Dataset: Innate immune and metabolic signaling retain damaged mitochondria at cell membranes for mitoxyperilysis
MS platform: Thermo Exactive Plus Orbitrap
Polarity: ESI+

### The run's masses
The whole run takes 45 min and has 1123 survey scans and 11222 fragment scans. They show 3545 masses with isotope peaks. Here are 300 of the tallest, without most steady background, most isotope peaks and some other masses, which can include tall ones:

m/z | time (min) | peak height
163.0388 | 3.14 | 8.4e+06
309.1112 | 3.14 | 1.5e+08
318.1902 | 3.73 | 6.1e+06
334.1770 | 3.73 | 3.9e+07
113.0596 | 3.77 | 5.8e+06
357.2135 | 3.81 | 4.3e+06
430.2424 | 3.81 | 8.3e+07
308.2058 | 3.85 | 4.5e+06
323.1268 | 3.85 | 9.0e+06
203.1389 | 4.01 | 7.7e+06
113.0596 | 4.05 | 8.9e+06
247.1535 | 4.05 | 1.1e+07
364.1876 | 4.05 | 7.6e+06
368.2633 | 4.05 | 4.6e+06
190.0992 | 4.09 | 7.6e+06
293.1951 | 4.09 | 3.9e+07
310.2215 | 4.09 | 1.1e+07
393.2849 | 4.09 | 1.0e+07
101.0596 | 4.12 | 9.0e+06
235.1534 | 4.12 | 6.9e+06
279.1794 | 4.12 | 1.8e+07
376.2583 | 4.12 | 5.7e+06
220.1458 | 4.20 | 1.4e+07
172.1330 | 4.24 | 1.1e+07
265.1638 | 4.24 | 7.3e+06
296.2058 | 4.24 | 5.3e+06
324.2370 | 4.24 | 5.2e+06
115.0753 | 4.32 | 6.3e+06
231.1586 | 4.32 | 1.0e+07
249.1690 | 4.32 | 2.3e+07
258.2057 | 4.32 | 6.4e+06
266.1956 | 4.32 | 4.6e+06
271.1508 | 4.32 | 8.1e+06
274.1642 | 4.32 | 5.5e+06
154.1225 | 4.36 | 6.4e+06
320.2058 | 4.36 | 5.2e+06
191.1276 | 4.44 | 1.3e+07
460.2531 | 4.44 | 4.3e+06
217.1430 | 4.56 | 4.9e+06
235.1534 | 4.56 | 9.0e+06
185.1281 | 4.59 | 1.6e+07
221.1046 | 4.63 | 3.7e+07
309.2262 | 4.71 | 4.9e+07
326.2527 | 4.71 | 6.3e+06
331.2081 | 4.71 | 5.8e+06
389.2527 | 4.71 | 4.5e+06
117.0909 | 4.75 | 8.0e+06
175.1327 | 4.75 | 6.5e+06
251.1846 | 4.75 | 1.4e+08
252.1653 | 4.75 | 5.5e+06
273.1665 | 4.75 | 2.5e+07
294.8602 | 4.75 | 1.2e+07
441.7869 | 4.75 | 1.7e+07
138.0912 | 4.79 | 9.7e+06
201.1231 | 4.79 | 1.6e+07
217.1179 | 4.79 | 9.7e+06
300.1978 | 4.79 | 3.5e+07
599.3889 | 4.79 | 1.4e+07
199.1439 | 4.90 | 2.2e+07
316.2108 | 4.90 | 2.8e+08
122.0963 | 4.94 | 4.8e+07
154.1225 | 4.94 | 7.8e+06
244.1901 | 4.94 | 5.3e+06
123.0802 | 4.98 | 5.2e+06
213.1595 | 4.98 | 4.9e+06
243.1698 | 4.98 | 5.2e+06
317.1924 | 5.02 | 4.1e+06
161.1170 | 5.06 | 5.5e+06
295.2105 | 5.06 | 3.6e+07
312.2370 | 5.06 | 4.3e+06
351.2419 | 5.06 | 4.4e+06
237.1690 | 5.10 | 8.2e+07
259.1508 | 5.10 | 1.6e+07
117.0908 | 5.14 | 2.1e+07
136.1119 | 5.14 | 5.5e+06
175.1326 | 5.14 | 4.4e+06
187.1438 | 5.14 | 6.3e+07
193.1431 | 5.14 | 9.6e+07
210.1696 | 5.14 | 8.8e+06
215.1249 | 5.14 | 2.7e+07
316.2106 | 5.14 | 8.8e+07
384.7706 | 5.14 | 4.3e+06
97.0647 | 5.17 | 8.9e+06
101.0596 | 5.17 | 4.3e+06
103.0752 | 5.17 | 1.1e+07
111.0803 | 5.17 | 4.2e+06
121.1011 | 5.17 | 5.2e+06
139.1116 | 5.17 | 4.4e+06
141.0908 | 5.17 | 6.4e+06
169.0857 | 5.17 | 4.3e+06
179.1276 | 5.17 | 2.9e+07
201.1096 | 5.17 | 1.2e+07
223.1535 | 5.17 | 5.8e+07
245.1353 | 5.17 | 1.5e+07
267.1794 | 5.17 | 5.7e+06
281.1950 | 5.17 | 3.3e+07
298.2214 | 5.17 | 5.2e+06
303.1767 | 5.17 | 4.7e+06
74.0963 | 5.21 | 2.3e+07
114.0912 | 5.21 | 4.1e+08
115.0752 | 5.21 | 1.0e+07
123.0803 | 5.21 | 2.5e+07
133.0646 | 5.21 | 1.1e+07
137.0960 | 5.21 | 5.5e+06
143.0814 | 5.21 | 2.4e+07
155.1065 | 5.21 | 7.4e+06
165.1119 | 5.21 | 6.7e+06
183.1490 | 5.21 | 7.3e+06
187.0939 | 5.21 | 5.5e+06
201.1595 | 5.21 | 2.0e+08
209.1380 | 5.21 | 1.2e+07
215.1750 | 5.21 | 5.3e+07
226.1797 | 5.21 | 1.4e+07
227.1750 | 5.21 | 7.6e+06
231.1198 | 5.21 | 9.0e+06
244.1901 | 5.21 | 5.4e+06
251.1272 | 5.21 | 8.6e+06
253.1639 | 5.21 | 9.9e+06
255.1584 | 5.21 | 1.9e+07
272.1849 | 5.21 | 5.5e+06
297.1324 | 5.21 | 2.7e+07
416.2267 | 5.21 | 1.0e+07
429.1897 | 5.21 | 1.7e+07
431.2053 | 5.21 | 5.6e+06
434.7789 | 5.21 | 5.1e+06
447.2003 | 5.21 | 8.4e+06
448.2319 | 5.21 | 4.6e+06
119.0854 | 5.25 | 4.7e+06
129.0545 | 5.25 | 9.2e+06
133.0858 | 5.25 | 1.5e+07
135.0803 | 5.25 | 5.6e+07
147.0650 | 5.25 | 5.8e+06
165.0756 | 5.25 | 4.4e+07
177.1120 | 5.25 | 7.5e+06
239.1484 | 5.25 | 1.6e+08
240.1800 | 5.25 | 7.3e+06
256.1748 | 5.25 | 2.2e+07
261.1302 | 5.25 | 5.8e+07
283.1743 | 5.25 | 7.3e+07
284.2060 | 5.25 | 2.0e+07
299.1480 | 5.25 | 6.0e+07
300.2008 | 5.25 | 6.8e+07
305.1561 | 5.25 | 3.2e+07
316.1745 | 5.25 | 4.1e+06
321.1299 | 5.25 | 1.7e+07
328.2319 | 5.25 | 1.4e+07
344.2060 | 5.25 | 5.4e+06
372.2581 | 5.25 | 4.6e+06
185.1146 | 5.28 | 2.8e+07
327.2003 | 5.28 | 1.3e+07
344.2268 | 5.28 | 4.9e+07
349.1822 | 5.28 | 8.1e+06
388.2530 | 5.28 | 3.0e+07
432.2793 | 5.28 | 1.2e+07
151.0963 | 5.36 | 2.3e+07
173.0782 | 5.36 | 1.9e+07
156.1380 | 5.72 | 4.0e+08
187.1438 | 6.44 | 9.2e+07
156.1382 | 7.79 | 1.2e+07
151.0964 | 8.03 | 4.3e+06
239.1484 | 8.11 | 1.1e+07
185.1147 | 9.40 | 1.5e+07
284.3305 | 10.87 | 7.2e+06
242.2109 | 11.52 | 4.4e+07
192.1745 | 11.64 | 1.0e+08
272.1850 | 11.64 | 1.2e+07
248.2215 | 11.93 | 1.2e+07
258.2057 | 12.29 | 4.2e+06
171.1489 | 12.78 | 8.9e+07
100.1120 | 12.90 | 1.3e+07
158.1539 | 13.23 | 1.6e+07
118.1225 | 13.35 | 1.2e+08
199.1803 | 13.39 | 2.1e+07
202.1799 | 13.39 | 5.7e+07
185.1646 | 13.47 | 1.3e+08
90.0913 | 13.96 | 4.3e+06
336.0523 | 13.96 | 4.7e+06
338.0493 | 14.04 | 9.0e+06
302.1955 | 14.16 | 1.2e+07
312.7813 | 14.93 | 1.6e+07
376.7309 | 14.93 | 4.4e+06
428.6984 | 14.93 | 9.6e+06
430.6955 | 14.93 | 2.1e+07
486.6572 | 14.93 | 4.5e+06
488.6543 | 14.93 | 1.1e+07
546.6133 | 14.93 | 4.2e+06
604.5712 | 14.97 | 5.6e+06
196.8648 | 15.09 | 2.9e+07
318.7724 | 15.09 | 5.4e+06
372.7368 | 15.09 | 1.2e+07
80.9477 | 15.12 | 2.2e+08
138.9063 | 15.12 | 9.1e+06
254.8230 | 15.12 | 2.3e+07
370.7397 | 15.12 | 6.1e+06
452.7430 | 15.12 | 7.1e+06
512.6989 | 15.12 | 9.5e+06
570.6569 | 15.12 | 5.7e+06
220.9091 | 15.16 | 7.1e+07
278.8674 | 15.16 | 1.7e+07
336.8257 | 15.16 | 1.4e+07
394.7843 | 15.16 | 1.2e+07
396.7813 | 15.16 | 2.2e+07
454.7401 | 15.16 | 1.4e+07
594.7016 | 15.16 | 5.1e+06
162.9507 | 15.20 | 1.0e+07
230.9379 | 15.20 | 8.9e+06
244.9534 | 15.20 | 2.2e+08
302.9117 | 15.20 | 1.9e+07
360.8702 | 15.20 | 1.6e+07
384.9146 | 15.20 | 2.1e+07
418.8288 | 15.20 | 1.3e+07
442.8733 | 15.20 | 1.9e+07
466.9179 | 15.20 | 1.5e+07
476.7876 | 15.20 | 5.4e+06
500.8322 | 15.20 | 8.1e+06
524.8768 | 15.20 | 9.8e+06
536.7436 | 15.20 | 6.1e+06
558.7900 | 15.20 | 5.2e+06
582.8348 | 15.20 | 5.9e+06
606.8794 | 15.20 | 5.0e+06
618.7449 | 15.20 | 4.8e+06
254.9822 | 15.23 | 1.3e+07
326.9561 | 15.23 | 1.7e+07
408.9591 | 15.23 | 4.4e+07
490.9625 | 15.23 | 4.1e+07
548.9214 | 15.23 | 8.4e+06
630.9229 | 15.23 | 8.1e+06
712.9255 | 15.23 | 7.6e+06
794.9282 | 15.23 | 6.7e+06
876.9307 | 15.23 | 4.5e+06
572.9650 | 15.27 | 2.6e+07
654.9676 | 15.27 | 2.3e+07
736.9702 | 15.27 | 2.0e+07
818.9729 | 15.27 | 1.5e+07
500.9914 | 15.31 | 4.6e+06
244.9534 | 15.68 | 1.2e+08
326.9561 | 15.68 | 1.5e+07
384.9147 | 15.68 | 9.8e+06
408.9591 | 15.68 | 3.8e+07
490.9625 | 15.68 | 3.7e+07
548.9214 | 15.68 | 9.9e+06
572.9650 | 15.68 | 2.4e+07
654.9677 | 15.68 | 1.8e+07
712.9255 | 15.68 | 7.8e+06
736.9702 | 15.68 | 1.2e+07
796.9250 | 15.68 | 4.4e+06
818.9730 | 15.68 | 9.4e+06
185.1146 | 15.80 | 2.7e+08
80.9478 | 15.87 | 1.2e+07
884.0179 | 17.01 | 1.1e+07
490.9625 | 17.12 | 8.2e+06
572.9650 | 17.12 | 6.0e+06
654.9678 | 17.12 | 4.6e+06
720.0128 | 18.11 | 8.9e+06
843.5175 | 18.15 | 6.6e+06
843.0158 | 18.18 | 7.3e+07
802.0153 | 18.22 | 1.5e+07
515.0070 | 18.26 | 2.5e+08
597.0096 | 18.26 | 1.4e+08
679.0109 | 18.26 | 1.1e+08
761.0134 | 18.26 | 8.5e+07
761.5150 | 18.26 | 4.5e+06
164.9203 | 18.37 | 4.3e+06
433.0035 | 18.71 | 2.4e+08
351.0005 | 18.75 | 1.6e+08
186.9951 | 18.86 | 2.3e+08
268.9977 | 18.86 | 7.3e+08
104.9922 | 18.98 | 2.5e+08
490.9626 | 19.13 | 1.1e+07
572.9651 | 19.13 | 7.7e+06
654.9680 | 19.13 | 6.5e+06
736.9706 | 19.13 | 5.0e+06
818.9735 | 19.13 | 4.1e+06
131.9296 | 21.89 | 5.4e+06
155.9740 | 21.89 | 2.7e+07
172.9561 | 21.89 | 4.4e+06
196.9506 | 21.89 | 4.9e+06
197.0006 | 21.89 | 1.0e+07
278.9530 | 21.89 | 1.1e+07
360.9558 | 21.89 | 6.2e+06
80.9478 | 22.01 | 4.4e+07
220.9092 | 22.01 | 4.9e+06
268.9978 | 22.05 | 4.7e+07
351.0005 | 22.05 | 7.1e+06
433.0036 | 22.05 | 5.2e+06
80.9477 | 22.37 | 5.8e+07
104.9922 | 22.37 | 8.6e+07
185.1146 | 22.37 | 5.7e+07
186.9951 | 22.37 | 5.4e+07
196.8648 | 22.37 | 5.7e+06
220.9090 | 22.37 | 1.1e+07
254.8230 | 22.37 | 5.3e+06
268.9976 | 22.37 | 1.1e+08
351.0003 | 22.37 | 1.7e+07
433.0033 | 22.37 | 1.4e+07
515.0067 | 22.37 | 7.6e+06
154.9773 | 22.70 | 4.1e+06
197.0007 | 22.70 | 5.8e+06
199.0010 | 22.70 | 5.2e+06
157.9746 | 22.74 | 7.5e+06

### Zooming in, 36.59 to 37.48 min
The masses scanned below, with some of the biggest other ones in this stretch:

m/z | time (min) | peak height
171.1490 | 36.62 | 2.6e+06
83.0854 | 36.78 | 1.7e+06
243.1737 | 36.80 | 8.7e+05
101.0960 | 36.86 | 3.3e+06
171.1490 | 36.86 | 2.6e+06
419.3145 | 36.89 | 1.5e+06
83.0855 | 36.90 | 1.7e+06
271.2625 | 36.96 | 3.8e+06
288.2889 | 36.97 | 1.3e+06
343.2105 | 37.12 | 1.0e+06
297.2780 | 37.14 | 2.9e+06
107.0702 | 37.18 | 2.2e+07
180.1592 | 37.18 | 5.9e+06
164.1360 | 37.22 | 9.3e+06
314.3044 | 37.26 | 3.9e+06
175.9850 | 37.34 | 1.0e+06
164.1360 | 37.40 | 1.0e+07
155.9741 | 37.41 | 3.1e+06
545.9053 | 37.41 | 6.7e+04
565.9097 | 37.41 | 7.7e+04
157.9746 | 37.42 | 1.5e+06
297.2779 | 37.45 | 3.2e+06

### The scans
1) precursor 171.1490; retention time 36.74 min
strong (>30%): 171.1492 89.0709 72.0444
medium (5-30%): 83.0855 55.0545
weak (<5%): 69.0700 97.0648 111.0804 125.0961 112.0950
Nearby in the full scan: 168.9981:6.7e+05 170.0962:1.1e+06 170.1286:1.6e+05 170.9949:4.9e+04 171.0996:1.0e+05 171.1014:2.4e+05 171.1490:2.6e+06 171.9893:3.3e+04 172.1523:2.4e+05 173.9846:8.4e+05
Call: Likely formula C9H18N2O ([M+H]+, ion C9H19N2O+).
Chance of each structure for C9H18N2O [M+H]+:
- 3-Cyclohexyl-1,1-dimethylurea, CN(C)C(=O)NC1CCCCC1 0.28
- other 0.72
Peak assignments:
- m/z 171.1492 precursor
- m/z 89.0709 C3H9N2O+
- m/z 83.0855 C6H11+
- m/z 72.0444 C3H6NO+
- m/z 55.0545 C4H7+

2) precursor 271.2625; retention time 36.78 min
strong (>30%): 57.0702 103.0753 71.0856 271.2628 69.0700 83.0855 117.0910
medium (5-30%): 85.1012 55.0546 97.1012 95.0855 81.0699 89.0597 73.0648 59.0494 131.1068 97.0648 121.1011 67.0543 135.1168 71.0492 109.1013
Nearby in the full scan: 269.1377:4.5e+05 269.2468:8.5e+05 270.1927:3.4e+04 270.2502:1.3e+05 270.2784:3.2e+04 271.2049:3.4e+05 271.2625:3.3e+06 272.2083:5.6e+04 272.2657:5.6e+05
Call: Ion formula C17H35O2+; adduct and structure open. Likely class: Fatty Acyls.
Peak assignments:
- m/z 271.2628 precursor
- m/z 135.1168 C10H15+
- m/z 131.1068 C7H15O2+
- m/z 121.1011 C9H13+
- m/z 117.0910 C6H13O2+
- m/z 109.1013 C8H13+
- m/z 103.0753 C5H11O2+
- m/z 97.1012 C7H13+
- m/z 97.0648 C6H9O+
- m/z 95.0855 C7H11+
- m/z 85.1012 C6H13+
- m/z 83.0855 C6H11+
- m/z 81.0699 C6H9+
- m/z 73.0648 C4H9O+
- m/z 71.0856 C5H11+
- m/z 71.0492 C4H7O+
- m/z 69.0700 C5H9+
- m/z 67.0543 C5H7+
- m/z 59.0494 C3H7O+
- m/z 57.0702 C4H9+
- m/z 55.0546 C4H7+

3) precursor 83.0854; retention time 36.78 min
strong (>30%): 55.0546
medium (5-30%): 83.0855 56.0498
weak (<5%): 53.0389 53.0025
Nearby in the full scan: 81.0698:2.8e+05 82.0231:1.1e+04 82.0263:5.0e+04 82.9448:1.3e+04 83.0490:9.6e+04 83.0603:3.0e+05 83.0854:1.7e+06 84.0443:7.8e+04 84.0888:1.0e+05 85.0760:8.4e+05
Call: Ion formula C6H11+; adduct and structure open. Possibly formed in the source.
Peak assignments:
- m/z 83.0855 precursor
- m/z 55.0546 C4H7+

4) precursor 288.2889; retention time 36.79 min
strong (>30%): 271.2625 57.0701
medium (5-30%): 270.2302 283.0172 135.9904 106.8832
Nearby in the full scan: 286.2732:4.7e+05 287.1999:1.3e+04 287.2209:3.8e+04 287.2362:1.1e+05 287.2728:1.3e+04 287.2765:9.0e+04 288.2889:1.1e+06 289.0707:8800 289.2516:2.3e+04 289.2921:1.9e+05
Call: Ion formula C17H38NO2+; adduct and structure open.
Chance of each structure for C17H34O2 [M+NH4]+:
- FA 17:0, CCCCCCCCCCCCCCCCC(=O)O 0.49
- other 0.51
Peak assignments:
- m/z 271.2625 C17H35O2+
- m/z 57.0701 C4H9+

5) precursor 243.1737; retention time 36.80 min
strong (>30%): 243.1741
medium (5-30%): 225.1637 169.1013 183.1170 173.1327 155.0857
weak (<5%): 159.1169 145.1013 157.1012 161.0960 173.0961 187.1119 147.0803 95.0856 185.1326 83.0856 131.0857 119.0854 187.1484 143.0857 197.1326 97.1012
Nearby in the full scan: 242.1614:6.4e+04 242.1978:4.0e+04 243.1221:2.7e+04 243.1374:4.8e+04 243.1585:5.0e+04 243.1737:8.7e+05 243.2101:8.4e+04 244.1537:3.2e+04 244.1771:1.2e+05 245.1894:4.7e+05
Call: Ion formula C17H23O+; adduct and structure open.
Chance of each structure:
- falcarindiol, C=CC(O)C#CC#CC(O)C=CCCCCCCC as [M+H-H2O]+ 0.08
- 1,1,4a,6-tetramethyl-2,3,4,9a-tetrahydrofluoren-9-one, Cc1ccc2c(c1)C1(C)CCCC(C)(C)C1C2=O as [M+H]+ 0.05
- other 0.87
Peak assignments:
- m/z 243.1741 precursor
- m/z 225.1637 C17H21+
- m/z 197.1326 C15H17+
- m/z 187.1484 C14H19+
- m/z 187.1119 C13H15O+
- m/z 185.1326 C14H17+
- m/z 183.1170 C14H15+
- m/z 173.1327 C13H17+
- m/z 173.0961 C12H13O+
- m/z 169.1013 C13H13+
- m/z 161.0960 C11H13O+
- m/z 159.1169 C12H15+
- m/z 157.1012 C12H13+
- m/z 155.0857 C12H11+
- m/z 147.0803 C10H11O+
- m/z 145.1013 C11H13+
- m/z 143.0857 C11H11+
- m/z 131.0857 C10H11+
- m/z 119.0854 C9H11+
- m/z 97.1012 C7H13+
- m/z 95.0856 C7H11+
- m/z 83.0856 C6H11+

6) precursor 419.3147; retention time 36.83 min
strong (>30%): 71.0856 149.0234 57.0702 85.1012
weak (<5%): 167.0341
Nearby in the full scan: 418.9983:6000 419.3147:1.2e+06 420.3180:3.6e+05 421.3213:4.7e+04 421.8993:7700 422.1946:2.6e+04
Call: The ion is best explained as C26H43O4+.
Peak assignments:
- m/z 149.0234 C8H5O3+
- m/z 85.1012 C6H13+
- m/z 71.0856 C5H11+
- m/z 57.0702 C4H9+

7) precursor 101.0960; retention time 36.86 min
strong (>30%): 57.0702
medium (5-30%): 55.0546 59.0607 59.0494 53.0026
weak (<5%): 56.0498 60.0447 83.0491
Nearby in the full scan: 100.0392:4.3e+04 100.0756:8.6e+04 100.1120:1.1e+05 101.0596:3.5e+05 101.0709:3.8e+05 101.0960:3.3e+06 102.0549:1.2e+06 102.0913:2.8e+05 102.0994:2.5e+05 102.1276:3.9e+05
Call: Likely formula C6H12O ([M+H]+, ion C6H13O+). Likely class: Organooxygen compounds.
Chance of each structure:
- n-Butyl vinyl ether, C=COCCCC as [M+H]+ 0.16
- 2-Butoxyethanol, CCCCOCCO as [M+H-H2O]+ 0.04
- 1-ethenoxy-2-methylpropane, C=COCC(C)C as [M+H]+ 0.04
- 3-methylpentanal, CCC(C)CC=O as [M+H]+ 0.03
- 3,3-Dimethylbutyraldehyde, CC(C)(C)CC=O as [M+H]+ 0.03
- other 0.70
Peak assignments:
- m/z 59.0494 C3H7O+
- m/z 57.0702 C4H9+
- m/z 55.0546 C4H7+

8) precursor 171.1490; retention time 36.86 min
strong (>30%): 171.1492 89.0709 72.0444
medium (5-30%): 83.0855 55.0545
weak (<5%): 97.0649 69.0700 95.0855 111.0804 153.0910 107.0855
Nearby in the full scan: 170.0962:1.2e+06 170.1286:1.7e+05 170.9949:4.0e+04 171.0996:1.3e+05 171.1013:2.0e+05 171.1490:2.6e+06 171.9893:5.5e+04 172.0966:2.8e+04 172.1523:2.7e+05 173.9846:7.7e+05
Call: Likely formula C9H18N2O ([M+H]+, ion C9H19N2O+).
Chance of each structure for C9H18N2O [M+H]+:
- 3-Cyclohexyl-1,1-dimethylurea, CN(C)C(=O)NC1CCCCC1 0.28
- other 0.72
Peak assignments:
- m/z 171.1492 precursor
- m/z 89.0709 C3H9N2O+
- m/z 83.0855 C6H11+
- m/z 72.0444 C3H6NO+
- m/z 55.0545 C4H7+

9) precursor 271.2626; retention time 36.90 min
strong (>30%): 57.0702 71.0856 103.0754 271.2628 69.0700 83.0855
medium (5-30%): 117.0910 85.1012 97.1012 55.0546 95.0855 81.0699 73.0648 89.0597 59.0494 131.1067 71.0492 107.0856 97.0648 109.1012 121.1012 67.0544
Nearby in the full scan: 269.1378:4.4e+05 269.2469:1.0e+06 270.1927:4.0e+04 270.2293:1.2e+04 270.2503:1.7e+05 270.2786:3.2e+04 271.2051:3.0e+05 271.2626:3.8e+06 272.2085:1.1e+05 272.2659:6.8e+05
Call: Ion formula C17H35O2+; adduct and structure open. Likely class: Fatty Acyls.
Peak assignments:
- m/z 271.2628 precursor
- m/z 131.1067 C7H15O2+
- m/z 121.1012 C9H13+
- m/z 117.0910 C6H13O2+
- m/z 109.1012 C8H13+
- m/z 107.0856 C8H11+
- m/z 103.0754 C5H11O2+
- m/z 97.1012 C7H13+
- m/z 97.0648 C6H9O+
- m/z 95.0855 C7H11+
- m/z 85.1012 C6H13+
- m/z 83.0855 C6H11+
- m/z 81.0699 C6H9+
- m/z 73.0648 C4H9O+
- m/z 71.0856 C5H11+
- m/z 71.0492 C4H7O+
- m/z 69.0700 C5H9+
- m/z 67.0544 C5H7+
- m/z 59.0494 C3H7O+
- m/z 57.0702 C4H9+
- m/z 55.0546 C4H7+

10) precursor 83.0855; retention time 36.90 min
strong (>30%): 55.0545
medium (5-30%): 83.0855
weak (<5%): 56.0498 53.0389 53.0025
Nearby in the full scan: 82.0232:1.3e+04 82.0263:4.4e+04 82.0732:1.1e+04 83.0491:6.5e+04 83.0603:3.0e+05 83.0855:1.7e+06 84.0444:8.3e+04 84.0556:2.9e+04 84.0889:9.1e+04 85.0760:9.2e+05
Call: Ion formula C6H11+; adduct and structure open. Possibly formed in the source.
Peak assignments:
- m/z 83.0855 precursor
- m/z 55.0545 C4H7+

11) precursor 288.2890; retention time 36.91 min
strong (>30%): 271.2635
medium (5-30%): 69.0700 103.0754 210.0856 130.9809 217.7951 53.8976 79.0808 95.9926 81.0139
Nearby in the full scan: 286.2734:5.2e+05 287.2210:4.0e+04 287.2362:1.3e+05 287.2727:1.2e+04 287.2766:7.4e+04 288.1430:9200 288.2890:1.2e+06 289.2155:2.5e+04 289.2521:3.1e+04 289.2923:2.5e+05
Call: Ion formula C17H38NO2+; adduct and structure open.
Chance of each structure for C17H34O2 [M+NH4]+:
- FA 17:0, CCCCCCCCCCCCCCCCC(=O)O 0.45
- dodecyl 3-methylbutanoate, CCCCCCCCCCCCOC(=O)CC(C)C 0.04
- other 0.51
Peak assignments:
- m/z 271.2635 C17H35O2+
- m/z 103.0754 C5H11O2+
- m/z 69.0700 C5H9+

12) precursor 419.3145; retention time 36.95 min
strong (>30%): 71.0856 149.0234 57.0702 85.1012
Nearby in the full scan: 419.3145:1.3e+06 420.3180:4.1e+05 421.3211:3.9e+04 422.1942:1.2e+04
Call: Level 4: C26H43O4+.
Peak assignments:
- m/z 149.0234 C8H5O3+
- m/z 85.1012 C6H13+
- m/z 71.0856 C5H11+
- m/z 57.0702 C4H9+

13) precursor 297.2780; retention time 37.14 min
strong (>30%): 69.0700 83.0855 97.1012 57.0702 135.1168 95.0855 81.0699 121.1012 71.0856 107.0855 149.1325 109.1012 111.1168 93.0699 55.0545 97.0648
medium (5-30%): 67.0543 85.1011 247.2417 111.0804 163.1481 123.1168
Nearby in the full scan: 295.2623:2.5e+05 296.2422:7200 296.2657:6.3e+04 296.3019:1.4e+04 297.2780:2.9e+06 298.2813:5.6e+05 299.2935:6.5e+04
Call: A weak lead: FA 18:1 methyl ester, C19H36O2, [M+H]+.
Peak assignments:
- m/z 247.2417 C18H31+
- m/z 163.1481 C12H19+
- m/z 149.1325 C11H17+
- m/z 135.1168 C10H15+
- m/z 123.1168 C9H15+
- m/z 121.1012 C9H13+
- m/z 111.1168 C8H15+
- m/z 111.0804 C7H11O+
- m/z 109.1012 C8H13+
- m/z 107.0855 C8H11+
- m/z 97.1012 C7H13+
- m/z 97.0648 C6H9O+
- m/z 95.0855 C7H11+
- m/z 93.0699 C7H9+
- m/z 85.1011 C6H13+
- m/z 83.0855 C6H11+
- m/z 81.0699 C6H9+
- m/z 71.0856 C5H11+
- m/z 69.0700 C5H9+
- m/z 67.0543 C5H7+
- m/z 57.0702 C4H9+
- m/z 55.0545 C4H7+

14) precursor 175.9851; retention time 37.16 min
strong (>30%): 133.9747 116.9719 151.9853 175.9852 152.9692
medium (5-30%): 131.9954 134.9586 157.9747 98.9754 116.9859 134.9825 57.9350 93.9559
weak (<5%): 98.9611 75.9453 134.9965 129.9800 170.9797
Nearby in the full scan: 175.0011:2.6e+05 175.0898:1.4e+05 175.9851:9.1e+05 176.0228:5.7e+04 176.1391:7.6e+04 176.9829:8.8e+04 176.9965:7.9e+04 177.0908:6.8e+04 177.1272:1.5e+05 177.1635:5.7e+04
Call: Reads as inorganic or metal-containing ion.

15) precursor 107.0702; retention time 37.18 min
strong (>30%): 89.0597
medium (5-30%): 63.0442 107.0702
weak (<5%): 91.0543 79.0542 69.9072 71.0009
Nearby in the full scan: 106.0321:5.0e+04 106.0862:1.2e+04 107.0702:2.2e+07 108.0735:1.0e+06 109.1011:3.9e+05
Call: Likely Diethylene glycol, OCCOCCO (C4H10O3, [M+H]+). Likely class: Organooxygen compounds.
Chance of each structure for C4H10O3 [M+H]+:
- Diethylene glycol, OCCOCCO 0.71
- other 0.29
Peak assignments:
- m/z 107.0702 precursor
- m/z 89.0597 C4H9O2+
- m/z 63.0442 C2H7O2+

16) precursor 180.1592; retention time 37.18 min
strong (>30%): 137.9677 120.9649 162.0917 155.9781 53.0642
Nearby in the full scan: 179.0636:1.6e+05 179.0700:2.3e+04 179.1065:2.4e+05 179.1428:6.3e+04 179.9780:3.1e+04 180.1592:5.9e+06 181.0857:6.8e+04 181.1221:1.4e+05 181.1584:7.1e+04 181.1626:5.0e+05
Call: Reads as inorganic or metal-containing ion. A better scan would help confirm this.

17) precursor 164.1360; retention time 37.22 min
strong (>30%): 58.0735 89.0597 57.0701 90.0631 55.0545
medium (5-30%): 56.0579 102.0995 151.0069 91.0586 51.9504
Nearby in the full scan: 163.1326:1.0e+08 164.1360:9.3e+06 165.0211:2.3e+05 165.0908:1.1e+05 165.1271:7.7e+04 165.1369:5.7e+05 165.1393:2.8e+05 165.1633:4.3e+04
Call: Unknown.

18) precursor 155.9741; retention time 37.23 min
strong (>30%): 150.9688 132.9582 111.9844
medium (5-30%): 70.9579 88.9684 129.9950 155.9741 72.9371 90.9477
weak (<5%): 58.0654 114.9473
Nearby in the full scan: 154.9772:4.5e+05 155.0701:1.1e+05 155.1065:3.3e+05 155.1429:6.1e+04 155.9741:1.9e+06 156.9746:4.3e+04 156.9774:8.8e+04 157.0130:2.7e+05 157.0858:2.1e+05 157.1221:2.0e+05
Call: Reads as inorganic or metal-containing ion.

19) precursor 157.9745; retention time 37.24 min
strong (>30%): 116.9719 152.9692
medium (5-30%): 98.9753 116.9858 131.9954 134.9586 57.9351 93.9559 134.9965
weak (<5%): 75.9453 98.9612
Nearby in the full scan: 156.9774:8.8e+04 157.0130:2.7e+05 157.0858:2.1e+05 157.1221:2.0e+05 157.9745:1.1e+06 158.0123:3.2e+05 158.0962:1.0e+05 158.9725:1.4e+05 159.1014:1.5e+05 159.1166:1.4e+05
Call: Reads as inorganic or metal-containing ion.

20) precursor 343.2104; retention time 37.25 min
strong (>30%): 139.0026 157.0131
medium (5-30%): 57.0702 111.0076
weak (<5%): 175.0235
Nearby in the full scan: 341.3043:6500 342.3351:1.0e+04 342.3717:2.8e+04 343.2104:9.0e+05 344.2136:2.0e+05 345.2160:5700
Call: Tentatively tributyl (Z)-prop-1-ene-1,2,3-tricarboxylate, CCCCOC(=O)C=C(CC(=O)OCCCC)C(=O)OCCCC or a related isomer (C18H30O6, [M+H]+). Likely class: Carboxylic acids and derivatives.
Peak assignments:
- m/z 157.0131 C6H5O5+
- m/z 111.0076 C5H3O3+
- m/z 57.0702 C4H9+

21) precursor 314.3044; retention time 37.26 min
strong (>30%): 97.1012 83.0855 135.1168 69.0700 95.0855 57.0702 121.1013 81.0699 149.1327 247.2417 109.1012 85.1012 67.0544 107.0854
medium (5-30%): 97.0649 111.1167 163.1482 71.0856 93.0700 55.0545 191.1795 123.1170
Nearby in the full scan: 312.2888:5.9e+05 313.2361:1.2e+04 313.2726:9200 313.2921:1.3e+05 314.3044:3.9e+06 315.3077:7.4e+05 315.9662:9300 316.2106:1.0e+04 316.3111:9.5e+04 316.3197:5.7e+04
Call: Likely formula C19H36O2 ([M+NH4]+, ion C19H40NO2+). Likely class: Fatty Acyls.
Peak assignments:
- m/z 247.2417 C18H31+
- m/z 163.1482 C12H19+
- m/z 149.1327 C11H17+
- m/z 135.1168 C10H15+
- m/z 123.1170 C9H15+
- m/z 121.1013 C9H13+
- m/z 111.1167 C8H15+
- m/z 109.1012 C8H13+
- m/z 107.0854 C8H11+
- m/z 97.1012 C7H13+
- m/z 97.0649 C6H9O+
- m/z 95.0855 C7H11+
- m/z 93.0700 C7H9+
- m/z 85.1012 C6H13+
- m/z 83.0855 C6H11+
- m/z 81.0699 C6H9+
- m/z 71.0856 C5H11+
- m/z 69.0700 C5H9+
- m/z 67.0544 C5H7+
- m/z 57.0702 C4H9+
- m/z 55.0545 C4H7+

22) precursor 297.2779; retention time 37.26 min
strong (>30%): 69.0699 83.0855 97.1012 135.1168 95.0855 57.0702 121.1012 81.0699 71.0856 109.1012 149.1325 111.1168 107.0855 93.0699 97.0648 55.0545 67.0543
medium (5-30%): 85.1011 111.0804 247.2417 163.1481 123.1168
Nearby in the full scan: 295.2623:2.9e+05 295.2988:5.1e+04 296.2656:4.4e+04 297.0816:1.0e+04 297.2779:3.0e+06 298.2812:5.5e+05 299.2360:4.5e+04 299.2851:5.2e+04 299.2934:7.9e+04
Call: A weak lead: FA 18:1 methyl ester, C19H36O2, [M+H]+.
Peak assignments:
- m/z 247.2417 C18H31+
- m/z 163.1481 C12H19+
- m/z 149.1325 C11H17+
- m/z 135.1168 C10H15+
- m/z 123.1168 C9H15+
- m/z 121.1012 C9H13+
- m/z 111.1168 C8H15+
- m/z 111.0804 C7H11O+
- m/z 109.1012 C8H13+
- m/z 107.0855 C8H11+
- m/z 97.1012 C7H13+
- m/z 97.0648 C6H9O+
- m/z 95.0855 C7H11+
- m/z 93.0699 C7H9+
- m/z 85.1011 C6H13+
- m/z 83.0855 C6H11+
- m/z 81.0699 C6H9+
- m/z 71.0856 C5H11+
- m/z 69.0699 C5H9+
- m/z 67.0543 C5H7+
- m/z 57.0702 C4H9+
- m/z 55.0545 C4H7+

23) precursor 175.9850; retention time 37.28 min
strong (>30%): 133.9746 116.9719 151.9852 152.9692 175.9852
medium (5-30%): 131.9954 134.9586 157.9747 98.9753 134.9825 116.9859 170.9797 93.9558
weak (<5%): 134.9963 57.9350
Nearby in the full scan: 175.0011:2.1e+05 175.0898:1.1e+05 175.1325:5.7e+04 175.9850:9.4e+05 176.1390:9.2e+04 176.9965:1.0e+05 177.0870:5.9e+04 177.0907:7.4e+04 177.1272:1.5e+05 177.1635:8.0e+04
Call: Reads as inorganic or metal-containing ion.

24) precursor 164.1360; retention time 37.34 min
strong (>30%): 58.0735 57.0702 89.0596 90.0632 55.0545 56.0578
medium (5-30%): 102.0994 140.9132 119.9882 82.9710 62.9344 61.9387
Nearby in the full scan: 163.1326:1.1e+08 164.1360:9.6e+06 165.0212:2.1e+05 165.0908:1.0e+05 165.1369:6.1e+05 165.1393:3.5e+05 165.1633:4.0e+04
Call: Not annotated.

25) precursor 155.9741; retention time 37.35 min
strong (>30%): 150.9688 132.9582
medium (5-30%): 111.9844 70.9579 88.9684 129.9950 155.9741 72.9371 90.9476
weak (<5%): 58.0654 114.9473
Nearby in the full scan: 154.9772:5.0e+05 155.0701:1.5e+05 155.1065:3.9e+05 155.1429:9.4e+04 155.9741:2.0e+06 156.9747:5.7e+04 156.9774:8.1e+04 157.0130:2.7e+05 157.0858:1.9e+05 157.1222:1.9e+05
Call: Reads as inorganic or metal-containing ion.

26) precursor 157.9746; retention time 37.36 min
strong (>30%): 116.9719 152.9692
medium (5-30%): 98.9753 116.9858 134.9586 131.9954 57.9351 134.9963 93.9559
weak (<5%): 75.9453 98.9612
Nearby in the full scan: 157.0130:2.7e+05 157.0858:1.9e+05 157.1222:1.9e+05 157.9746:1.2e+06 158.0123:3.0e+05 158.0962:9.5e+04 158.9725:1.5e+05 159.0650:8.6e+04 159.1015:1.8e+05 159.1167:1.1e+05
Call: Reads as inorganic or metal-containing ion.

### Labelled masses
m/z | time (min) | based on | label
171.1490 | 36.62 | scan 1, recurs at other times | probably C9H18N2O [M+H]+ (perhaps background, or a peak's tail)
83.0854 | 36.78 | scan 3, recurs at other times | C6H11+ (perhaps background, or a peak's tail)
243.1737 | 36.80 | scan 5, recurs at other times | C17H23O+ (perhaps background, or a peak's tail)
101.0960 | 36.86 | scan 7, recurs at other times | probably C6H12O [M+H]+ (perhaps background, or a peak's tail)
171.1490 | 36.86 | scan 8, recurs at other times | probably C9H18N2O [M+H]+ (perhaps background, or a peak's tail)
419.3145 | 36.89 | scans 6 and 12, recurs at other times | C26H43O4+ (perhaps background, or a peak's tail)
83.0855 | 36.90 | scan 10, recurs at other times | C6H11+ (perhaps background, or a peak's tail)
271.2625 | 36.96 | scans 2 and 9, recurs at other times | C17H35O2+ (perhaps background, or a peak's tail)
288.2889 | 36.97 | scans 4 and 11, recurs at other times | C17H38NO2+ (perhaps background, or a peak's tail)
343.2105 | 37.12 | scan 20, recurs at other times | tentatively tributyl (Z)-prop-1-ene-1,2,3-tricarboxylate or an isomer, C18H30O6 [M+H]+, usually a lab contaminant (perhaps background, or a peak's tail)
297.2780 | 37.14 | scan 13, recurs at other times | tentatively FA 18:1 methyl ester, C19H36O2 [M+H]+ (perhaps background, or a peak's tail)
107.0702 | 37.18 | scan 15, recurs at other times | likely Diethylene glycol, C4H10O3 [M+H]+, usually a lab contaminant (perhaps background, or a peak's tail)
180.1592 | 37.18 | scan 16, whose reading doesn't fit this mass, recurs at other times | unknown (perhaps background, or a peak's tail)
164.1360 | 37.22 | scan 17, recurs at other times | unknown (perhaps background, or a peak's tail)
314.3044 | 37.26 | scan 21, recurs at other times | probably C19H36O2 [M+NH4]+ (perhaps background, or a peak's tail)
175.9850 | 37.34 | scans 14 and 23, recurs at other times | probably an inorganic or metal-containing ion (perhaps background, or a peak's tail)
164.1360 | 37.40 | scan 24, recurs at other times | unknown (perhaps background, or a peak's tail)
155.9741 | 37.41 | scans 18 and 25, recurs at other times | probably an inorganic or metal-containing ion (perhaps background, or a peak's tail)
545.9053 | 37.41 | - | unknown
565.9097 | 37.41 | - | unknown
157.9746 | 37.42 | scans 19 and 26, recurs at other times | probably an inorganic or metal-containing ion (perhaps background, or a peak's tail)
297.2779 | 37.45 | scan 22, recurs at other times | tentatively FA 18:1 methyl ester, C19H36O2 [M+H]+ (perhaps background, or a peak's tail)